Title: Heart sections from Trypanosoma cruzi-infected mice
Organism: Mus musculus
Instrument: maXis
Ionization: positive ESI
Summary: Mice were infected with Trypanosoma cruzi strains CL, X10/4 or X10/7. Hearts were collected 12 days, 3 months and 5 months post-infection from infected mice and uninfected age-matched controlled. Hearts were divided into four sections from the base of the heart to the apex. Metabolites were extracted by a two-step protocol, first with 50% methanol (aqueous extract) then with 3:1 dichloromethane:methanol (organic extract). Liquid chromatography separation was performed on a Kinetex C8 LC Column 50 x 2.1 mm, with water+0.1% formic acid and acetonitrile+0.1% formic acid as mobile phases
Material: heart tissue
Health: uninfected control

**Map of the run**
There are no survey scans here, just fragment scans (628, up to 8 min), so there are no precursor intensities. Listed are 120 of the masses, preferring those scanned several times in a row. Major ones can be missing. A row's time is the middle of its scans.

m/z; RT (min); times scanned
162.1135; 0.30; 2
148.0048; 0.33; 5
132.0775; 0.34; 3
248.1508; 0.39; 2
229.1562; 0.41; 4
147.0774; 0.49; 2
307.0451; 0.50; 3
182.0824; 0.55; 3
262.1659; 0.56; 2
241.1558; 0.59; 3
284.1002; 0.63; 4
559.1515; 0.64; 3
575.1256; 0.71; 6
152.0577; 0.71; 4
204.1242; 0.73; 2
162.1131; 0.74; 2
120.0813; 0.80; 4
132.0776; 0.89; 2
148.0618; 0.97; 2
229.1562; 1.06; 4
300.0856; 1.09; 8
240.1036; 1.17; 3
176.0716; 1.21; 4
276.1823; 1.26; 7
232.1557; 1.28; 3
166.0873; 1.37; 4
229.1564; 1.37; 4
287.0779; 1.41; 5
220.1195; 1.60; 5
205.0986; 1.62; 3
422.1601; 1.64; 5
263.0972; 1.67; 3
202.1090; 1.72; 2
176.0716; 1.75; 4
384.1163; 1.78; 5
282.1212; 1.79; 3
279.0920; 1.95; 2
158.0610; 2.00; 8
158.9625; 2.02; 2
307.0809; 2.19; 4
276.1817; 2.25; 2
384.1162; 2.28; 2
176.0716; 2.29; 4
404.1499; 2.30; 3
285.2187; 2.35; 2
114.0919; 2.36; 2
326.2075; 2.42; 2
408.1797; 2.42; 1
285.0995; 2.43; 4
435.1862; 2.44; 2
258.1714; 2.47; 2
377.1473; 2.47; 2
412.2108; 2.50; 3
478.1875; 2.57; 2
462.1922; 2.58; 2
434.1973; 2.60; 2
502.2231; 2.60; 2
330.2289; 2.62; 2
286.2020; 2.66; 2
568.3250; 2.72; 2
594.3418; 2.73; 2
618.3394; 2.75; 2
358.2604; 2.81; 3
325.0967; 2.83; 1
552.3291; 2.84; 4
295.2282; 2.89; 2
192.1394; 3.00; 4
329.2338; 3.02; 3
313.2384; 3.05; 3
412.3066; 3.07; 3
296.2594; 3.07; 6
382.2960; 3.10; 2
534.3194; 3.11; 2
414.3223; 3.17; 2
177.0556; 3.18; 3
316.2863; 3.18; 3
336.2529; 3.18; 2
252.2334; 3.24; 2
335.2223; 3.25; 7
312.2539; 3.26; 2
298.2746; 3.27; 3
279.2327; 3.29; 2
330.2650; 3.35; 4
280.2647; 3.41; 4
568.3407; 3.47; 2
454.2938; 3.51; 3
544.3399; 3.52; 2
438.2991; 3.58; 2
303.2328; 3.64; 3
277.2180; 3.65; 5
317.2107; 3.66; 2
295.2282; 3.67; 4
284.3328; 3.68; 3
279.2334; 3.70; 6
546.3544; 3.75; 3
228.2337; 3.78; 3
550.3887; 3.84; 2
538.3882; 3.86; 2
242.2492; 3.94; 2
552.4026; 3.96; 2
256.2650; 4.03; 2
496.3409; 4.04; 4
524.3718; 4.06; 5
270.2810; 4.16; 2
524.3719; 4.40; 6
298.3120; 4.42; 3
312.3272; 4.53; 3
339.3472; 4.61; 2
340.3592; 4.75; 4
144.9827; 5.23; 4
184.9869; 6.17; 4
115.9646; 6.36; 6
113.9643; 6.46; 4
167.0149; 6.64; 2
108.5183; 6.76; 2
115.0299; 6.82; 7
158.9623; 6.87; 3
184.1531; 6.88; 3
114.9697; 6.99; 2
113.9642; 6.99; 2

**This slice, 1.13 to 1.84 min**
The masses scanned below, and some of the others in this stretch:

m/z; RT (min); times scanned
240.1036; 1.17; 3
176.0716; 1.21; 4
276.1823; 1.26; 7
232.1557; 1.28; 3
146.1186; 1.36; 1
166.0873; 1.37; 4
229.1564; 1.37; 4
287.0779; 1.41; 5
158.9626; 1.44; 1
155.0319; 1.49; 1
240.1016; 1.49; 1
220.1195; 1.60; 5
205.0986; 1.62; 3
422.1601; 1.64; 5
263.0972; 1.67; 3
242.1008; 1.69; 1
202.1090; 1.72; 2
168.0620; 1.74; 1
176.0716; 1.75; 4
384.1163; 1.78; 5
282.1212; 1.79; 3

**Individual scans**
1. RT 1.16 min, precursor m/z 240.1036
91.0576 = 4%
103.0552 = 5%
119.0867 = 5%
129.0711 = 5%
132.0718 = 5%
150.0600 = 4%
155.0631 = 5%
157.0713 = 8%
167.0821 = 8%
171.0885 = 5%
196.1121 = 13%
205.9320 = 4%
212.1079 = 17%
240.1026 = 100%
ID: Best ion formula, uncertain: C15H14NO2+. This scan alone may not settle the call.

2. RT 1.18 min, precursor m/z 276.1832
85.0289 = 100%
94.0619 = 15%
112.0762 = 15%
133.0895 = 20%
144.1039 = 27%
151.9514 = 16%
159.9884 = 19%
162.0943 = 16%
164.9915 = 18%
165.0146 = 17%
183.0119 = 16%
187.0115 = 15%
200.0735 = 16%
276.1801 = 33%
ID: Best ion formula, uncertain: C13H26NO5+. This scan alone may not settle the call. Some main peaks are unassigned, so the spectrum may be mixed.

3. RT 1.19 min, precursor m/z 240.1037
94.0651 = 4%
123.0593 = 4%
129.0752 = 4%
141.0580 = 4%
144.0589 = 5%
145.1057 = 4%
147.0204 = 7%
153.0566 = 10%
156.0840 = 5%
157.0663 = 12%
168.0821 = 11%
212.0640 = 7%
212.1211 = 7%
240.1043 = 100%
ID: Best ion formula, uncertain: C15H14NO2+. This scan alone may not settle the call.

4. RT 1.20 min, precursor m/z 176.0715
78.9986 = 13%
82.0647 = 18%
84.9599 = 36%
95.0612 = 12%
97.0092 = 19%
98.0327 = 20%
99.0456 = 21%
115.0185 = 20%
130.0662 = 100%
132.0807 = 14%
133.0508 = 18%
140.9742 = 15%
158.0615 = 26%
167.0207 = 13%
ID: Likely formula C10H9NO2 ([M+H]+, ion C10H10NO2+).

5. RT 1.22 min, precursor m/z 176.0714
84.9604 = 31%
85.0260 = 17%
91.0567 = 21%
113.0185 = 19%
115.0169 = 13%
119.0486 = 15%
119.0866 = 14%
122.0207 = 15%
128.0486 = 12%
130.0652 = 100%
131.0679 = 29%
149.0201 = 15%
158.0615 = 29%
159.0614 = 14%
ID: Likely formula C10H9NO2 ([M+H]+, ion C10H10NO2+). Some main peaks are unassigned, so the spectrum may be mixed.

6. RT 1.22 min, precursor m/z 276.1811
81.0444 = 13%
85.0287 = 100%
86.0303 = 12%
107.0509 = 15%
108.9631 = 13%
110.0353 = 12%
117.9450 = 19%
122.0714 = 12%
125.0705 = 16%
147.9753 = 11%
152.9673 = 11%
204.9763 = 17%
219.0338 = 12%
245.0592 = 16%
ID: Best ion formula, uncertain: C13H26NO5+. This scan alone may not settle the call. Some main peaks are unassigned, so the spectrum may be mixed.

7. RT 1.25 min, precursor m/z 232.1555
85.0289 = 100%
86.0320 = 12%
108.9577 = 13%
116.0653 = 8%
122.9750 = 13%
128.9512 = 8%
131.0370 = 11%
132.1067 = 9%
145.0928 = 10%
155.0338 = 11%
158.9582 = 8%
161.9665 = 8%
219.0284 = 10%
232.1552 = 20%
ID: Best ion formula, uncertain: C11H22NO4+.
Annotated peaks: 85.0289 C4H5O2+; 232.1552 precursor

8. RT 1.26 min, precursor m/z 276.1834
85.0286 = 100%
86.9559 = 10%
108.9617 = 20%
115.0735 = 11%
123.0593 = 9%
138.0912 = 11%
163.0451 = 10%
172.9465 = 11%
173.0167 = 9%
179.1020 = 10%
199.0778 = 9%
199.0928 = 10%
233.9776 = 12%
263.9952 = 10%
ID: Best ion formula, uncertain: C13H26NO5+. This scan alone may not settle the call.
Annotated peaks: 85.0286 C4H5O2+; 138.0912 C8H12NO+

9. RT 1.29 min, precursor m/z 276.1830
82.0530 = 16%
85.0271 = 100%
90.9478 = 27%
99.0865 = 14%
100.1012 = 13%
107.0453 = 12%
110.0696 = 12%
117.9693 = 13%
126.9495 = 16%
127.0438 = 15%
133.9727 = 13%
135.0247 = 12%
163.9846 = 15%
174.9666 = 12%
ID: Best ion formula, uncertain: C13H26NO5+. This scan alone may not settle the call. Some main peaks are unassigned, so the spectrum may be mixed.

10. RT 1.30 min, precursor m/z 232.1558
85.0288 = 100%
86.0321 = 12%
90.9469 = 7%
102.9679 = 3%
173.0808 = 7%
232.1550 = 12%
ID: Composition C11H22NO4+; not identified further. This scan alone may not settle the call.
Annotated peaks: 85.0288 C4H5O2+; 173.0808 C8H13O4+ (C3H9N lost); 232.1550 precursor

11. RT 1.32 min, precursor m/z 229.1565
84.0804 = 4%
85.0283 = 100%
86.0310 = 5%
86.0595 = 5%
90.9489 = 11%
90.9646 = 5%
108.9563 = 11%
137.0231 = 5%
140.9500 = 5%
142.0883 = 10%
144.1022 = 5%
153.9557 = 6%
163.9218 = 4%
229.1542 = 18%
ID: By mass alone: 142.0883 C7H12NO2+. Formula candidates: C11H21N2O3+ 0.17. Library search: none.

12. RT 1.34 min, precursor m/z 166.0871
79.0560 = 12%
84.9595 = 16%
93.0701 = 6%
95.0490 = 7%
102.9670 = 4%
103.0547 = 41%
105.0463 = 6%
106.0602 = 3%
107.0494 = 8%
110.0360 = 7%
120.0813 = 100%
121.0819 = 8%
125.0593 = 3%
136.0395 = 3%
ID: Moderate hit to Phenylalanine, NC(Cc1ccccc1)C(=O)O; C9H11NO2 as [M+H]+. The formula is firmer than the structure.
Annotated peaks: 79.0560 C6H7+ (C3H5NO2 lost); 93.0701 C7H9+ (C2H3NO2 lost); 95.0490 C6H7O+ (C3H5NO lost); 103.0547 C8H7+ (CH5NO2 lost); 107.0494 C7H7O+ (C2H5NO lost); 120.0813 C8H10N+ (CH2O2 lost)

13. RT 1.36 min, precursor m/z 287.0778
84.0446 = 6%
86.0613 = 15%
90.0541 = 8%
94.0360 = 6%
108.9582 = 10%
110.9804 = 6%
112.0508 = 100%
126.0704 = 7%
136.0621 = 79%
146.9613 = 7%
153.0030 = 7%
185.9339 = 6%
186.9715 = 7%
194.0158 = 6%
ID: By mass alone: 90.0541 C3H8NO2+, 86.0613 C4H8NO+. No formula scored well. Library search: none.

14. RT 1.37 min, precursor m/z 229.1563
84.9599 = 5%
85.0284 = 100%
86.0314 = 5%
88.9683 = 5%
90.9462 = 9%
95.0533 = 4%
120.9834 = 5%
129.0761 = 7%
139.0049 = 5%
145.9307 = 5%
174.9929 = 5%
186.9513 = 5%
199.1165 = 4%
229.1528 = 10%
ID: Formula candidates: C11H21N2O3+ 0.10. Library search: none.

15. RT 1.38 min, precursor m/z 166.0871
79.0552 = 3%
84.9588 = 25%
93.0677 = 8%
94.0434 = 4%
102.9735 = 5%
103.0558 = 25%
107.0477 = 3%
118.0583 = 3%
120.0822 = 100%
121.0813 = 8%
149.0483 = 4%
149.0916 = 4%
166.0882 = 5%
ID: [M+H]+ of C9H11NO2, probably Phenylalanine, NC(Cc1ccccc1)C(=O)O. This scan alone may not settle the call.
Annotated peaks: 103.0558 C8H7+ (CH5NO2 lost); 120.0822 C8H10N+ phenylalanine immonium; 166.0882 precursor
Possible structures for C9H11NO2 [M+H]+ (probability): Phenylalanine, NC(Cc1ccccc1)C(=O)O: 0.82; something else: 0.18

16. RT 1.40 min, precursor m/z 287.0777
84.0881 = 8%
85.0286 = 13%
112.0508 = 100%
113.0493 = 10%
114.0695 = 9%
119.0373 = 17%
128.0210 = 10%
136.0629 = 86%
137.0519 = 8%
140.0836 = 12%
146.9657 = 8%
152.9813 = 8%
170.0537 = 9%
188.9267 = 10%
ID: No formula scored well. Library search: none.

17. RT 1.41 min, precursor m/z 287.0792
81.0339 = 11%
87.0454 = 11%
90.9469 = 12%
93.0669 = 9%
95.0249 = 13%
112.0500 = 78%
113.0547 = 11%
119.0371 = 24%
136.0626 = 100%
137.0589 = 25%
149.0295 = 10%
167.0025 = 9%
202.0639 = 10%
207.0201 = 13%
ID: By mass alone: 87.0454 C4H7O2+. No formula scored well. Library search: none.

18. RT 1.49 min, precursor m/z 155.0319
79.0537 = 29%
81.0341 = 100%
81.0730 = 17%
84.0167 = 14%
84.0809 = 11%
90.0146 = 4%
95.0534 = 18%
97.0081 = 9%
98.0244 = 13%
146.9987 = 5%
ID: By mass alone: 98.0244 C4H4NO2+. No formula scored well. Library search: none.

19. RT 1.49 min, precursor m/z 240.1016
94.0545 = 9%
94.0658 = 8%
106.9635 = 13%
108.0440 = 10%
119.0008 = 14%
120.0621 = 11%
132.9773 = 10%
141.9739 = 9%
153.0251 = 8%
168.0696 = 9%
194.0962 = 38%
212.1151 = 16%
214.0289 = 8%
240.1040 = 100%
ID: Best ion formula, uncertain: C15H14NO2+. This scan alone may not settle the call.

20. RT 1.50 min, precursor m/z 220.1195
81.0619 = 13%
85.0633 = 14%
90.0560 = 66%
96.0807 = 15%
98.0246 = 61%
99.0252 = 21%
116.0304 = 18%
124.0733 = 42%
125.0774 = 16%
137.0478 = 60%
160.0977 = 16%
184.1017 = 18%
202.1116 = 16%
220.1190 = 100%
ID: [M+H]+ of C9H17NO5; best candidate, uncertain: pantothenic acid, CC(C)(CO)C(O)C(=O)NCCC(=O)O.

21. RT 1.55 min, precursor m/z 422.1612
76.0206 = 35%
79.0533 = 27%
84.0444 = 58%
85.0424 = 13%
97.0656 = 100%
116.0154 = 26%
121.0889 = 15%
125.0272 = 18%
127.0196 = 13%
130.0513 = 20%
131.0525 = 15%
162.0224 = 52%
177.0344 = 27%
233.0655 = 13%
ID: Best ion formula, uncertain: C16H28N3O8S+. This scan alone may not settle the call.
Annotated peaks: 76.0206 C2H6NS+; 79.0533 C6H7+; 84.0444 C4H6NO+; 97.0656 C6H9O+; 116.0154 C4H6NOS+; 125.0272 C3H9O3S+; 130.0513 C5H8NO3+; 131.0525 C6H11OS+; 162.0224 C5H8NO3S+

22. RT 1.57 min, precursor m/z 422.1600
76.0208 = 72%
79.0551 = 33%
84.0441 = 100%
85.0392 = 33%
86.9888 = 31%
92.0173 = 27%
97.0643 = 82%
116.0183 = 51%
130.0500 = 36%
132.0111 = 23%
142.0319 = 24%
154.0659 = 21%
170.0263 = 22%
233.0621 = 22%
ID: Likely formula C16H27N3O8S ([M+H]+, ion C16H28N3O8S+). This scan alone may not settle the call.
Annotated peaks: 76.0208 C2H6NS+; 79.0551 C6H7+; 84.0441 C4H6NO+; 85.0392 C3H5N2O+; 92.0173 C2H6NOS+; 97.0643 C6H9O+; 116.0183 C4H6NOS+; 130.0500 C5H8NO3+; 132.0111 C4H6NO2S+; 142.0319 C6H8NOS+; 170.0263 C7H8NO2S+; 233.0621 C13H13O2S+

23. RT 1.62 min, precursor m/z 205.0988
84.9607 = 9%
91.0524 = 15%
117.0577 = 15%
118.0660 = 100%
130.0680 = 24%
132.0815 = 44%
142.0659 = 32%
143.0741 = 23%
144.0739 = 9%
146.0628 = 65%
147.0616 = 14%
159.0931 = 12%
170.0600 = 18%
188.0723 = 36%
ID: [M+H]+ of C11H12N2O2; best candidate, uncertain: Tryptophan, NC(Cc1c[nH]c2ccccc12)C(=O)O.
Annotated peaks: 118.0660 C8H8N+ (C3H5NO2 lost); 132.0815 C9H10N+ (C2H3NO2 lost); 142.0659 C10H8N+ (CH5NO2 lost); 159.0931 C10H11N2+ (CH2O2 lost); 170.0600 C11H8NO+ (H2O + NH3 lost); 188.0723 C11H10NO2+ (NH3 lost)
Possible structures for C11H12N2O2 [M+H]+ (probability): Tryptophan, NC(Cc1c[nH]c2ccccc12)C(=O)O: 0.68; something else: 0.32

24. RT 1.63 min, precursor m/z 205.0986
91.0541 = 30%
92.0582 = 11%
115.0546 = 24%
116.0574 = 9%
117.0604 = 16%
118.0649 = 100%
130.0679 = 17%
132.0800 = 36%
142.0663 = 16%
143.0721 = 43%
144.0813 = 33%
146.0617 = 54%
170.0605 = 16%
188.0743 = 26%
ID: Putatively Tryptophan (C11H12N2O2, [M+H]+): c12ccccc1c(CC(N)C(=O)O)c[nH]2.
Annotated peaks: 91.0541 C7H7+; 115.0546 C9H7+ (C2H6N2O2 lost); 118.0649 C8H8N+ from *c1c[nH]c2ccccc12; 132.0800 C9H10N+ from *Cc1c[nH]c2ccccc12; 142.0663 C10H8N+ (CH5NO2 lost); 144.0813 C10H10N+ (CH3NO2 lost); 146.0617 C9H8NO+ (C2H5NO lost); 170.0605 C11H8NO+ (H2O + NH3 lost)

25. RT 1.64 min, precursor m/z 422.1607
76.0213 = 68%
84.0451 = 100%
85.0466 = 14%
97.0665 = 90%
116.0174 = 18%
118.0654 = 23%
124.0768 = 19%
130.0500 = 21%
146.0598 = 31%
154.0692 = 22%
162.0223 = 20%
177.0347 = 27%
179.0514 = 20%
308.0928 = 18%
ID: Likely formula C16H27N3O8S ([M+H]+, ion C16H28N3O8S+).
Annotated peaks: 76.0213 C2H6NS+; 84.0451 C4H6NO+; 97.0665 C6H9O+; 116.0174 C4H6NOS+; 118.0654 C8H8N+; 124.0768 C7H10NO+; 130.0500 C5H8NO3+; 146.0598 C9H8NO+; 154.0692 C8H12NS+; 162.0223 C5H8NO3S+
Possible structures for C16H27N3O8S [M+H]+ (probability): CCC(O)C(CC=O)SCC(NC(=O)CCC(N)C(=O)O)C(=O)NCC(=O)O (in silico): 0.11; something else: 0.89

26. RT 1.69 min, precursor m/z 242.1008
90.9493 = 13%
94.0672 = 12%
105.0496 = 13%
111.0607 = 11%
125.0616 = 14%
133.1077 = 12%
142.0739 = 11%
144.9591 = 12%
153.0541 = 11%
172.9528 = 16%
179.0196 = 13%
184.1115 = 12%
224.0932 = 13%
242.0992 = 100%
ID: Composition C9H17NNaO5+; not identified further. Another ion of the same compound would help confirm this.

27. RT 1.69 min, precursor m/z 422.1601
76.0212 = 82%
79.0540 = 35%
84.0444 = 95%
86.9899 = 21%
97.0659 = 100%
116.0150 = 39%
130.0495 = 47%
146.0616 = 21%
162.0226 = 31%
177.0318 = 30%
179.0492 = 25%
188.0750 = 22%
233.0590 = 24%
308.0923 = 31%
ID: Likely formula C16H27N3O8S ([M+H]+, ion C16H28N3O8S+).
Annotated peaks: 76.0212 C2H6NS+; 79.0540 C6H7+; 84.0444 C4H6NO+; 86.9899 C3H3OS+; 97.0659 C6H9O+; 130.0495 C5H8NO3+; 146.0616 C9H8NO+; 162.0226 C5H8NO3S+; 188.0750 C8H14NO2S+; 233.0590 C8H13N2O4S+; 308.0923 C10H18N3O6S+

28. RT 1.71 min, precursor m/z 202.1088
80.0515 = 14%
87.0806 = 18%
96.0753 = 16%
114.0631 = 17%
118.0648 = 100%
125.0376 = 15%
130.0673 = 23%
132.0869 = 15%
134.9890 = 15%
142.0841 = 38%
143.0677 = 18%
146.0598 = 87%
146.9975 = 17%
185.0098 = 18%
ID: Best ion formula, uncertain: C9H16NO4+. This scan alone may not settle the call. Some main peaks are unassigned, so the spectrum may be mixed.

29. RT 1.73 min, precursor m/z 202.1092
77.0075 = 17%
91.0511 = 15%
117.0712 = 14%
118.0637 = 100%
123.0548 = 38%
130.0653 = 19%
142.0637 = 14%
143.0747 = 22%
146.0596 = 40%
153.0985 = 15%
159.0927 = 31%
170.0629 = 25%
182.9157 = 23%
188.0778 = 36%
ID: Best ion formula, uncertain: C9H16NO4+. This scan alone may not settle the call. Some main peaks are unassigned, so the spectrum may be mixed.

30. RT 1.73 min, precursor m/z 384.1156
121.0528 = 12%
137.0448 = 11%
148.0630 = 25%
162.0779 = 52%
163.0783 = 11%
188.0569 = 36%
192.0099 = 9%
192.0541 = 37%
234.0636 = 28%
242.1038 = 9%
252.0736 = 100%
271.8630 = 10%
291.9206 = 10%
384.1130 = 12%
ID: Level 3: C14H17N5O8 | [M+H]+ | S-N6-succinyladenosine or isomer | O=C(O)CC(Nc1ncnc2c1ncn2C1OC(CO)C(O)C1O)C(=O)O.
Annotated peaks: 148.0630 C6H6N5+; 252.0736 C9H10N5O4+; 384.1130 precursor

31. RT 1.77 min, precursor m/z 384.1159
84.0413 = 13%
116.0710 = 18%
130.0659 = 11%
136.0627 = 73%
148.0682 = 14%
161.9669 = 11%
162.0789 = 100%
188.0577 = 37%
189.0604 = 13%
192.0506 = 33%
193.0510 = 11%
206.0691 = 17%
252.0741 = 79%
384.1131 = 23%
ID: [M+H]+ of C14H17N5O8, probably S-N6-succinyladenosine, O=C(O)CC(Nc1ncnc2c1ncn2C1OC(CO)C(O)C1O)C(=O)O.
Annotated peaks: 116.0710 C5H10NO2+; 130.0659 C9H8N+; 136.0627 C5H6N5+ protonated adenine; 161.9669 C3NO7+; 162.0789 C7H8N5+; 252.0741 C9H10N5O4+ from *n1cnc2c(NC(CC(=O)O)C(=O)O)ncnc21; 384.1131 precursor
Possible structures for C14H17N5O8 [M+H]+ (probability): S-N6-succinyladenosine, O=C(O)CC(Nc1ncnc2c1ncn2C1OC(CO)C(O)C1O)C(=O)O: 0.87; something else: 0.13

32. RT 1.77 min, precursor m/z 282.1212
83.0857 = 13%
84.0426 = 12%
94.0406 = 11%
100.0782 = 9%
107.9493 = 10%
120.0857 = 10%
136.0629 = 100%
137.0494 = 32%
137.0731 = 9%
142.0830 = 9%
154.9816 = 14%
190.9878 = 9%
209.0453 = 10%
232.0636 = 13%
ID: Likely formula C11H15N5O4 ([M+H]+, ion C11H16N5O4+).
Annotated peaks: 83.0857 C6H11+; 94.0406 C4H4N3+; 136.0629 C5H6N5+

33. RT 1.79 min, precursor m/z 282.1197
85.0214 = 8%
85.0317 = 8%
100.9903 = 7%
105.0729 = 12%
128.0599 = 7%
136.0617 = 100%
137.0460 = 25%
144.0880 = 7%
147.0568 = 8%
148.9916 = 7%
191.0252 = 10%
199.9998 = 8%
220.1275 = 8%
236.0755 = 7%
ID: Likely formula C11H15N5O4 ([M+H]+, ion C11H16N5O4+).
Annotated peaks: 136.0617 C5H6N5+; 137.0460 C5H5N4O+; 147.0568 C8H7N2O+
Possible structures for C11H15N5O4 [M+H]+ (probability): 3'-O-Methyladenosine, COC1C(CO)OC(n2cnc3c(N)ncnc32)C1O: 0.11; CC1OC(CO)(n2cnc3c(N)ncnc32)C(O)C1O: 0.04; CC1(O)C(CO)OC(n2cnc3c(N)ncnc32)C1O: 0.03; something else: 0.82

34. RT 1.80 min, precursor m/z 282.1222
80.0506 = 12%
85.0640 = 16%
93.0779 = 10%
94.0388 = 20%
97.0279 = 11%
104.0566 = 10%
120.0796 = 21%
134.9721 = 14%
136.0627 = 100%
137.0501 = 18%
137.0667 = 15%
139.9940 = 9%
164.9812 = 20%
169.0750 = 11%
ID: Likely formula C11H15N5O4 ([M+H]+, ion C11H16N5O4+).
Annotated peaks: 80.0506 C5H6N+; 85.0640 C5H9O+; 94.0388 C4H4N3+; 97.0279 C5H5O2+; 120.0796 C8H10N+; 136.0627 C5H6N5+
Possible structures for C11H15N5O4 [M+H]+ (probability): 3'-O-Methyladenosine, COC1C(CO)OC(n2cnc3c(N)ncnc32)C1O: 0.10; something else: 0.90

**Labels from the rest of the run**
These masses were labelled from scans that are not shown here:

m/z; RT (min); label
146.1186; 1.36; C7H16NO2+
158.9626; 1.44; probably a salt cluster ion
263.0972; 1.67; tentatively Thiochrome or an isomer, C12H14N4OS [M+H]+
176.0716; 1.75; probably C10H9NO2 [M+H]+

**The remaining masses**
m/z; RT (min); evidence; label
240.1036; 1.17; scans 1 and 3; tentatively C15H14NO2+
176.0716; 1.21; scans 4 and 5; probably C10H9NO2 [M+H]+
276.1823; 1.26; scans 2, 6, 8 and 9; tentatively C13H26NO5+ (the spectrum may be mixed)
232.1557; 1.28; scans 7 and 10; tentatively C11H22NO4+
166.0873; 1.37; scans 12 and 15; likely Phenylalanine, C9H11NO2 [M+H]+
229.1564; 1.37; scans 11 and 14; no label
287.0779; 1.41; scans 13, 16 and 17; no label
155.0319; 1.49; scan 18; no label
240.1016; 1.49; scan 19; tentatively C15H14NO2+
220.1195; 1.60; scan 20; tentatively pantothenic acid, C9H17NO5 [M+H]+
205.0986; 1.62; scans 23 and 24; putatively Tryptophan, C11H12N2O2 [M+H]+
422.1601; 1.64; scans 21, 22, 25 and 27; probably C16H27N3O8S [M+H]+
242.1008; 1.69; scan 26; probably C9H17NNaO5+
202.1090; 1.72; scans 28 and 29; tentatively C9H16NO4+ (the spectrum may be mixed)
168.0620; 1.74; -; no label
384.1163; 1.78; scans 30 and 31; likely S-N6-succinyladenosine, C14H17N5O8 [M+H]+
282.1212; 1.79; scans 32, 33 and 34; probably C11H15N5O4 [M+H]+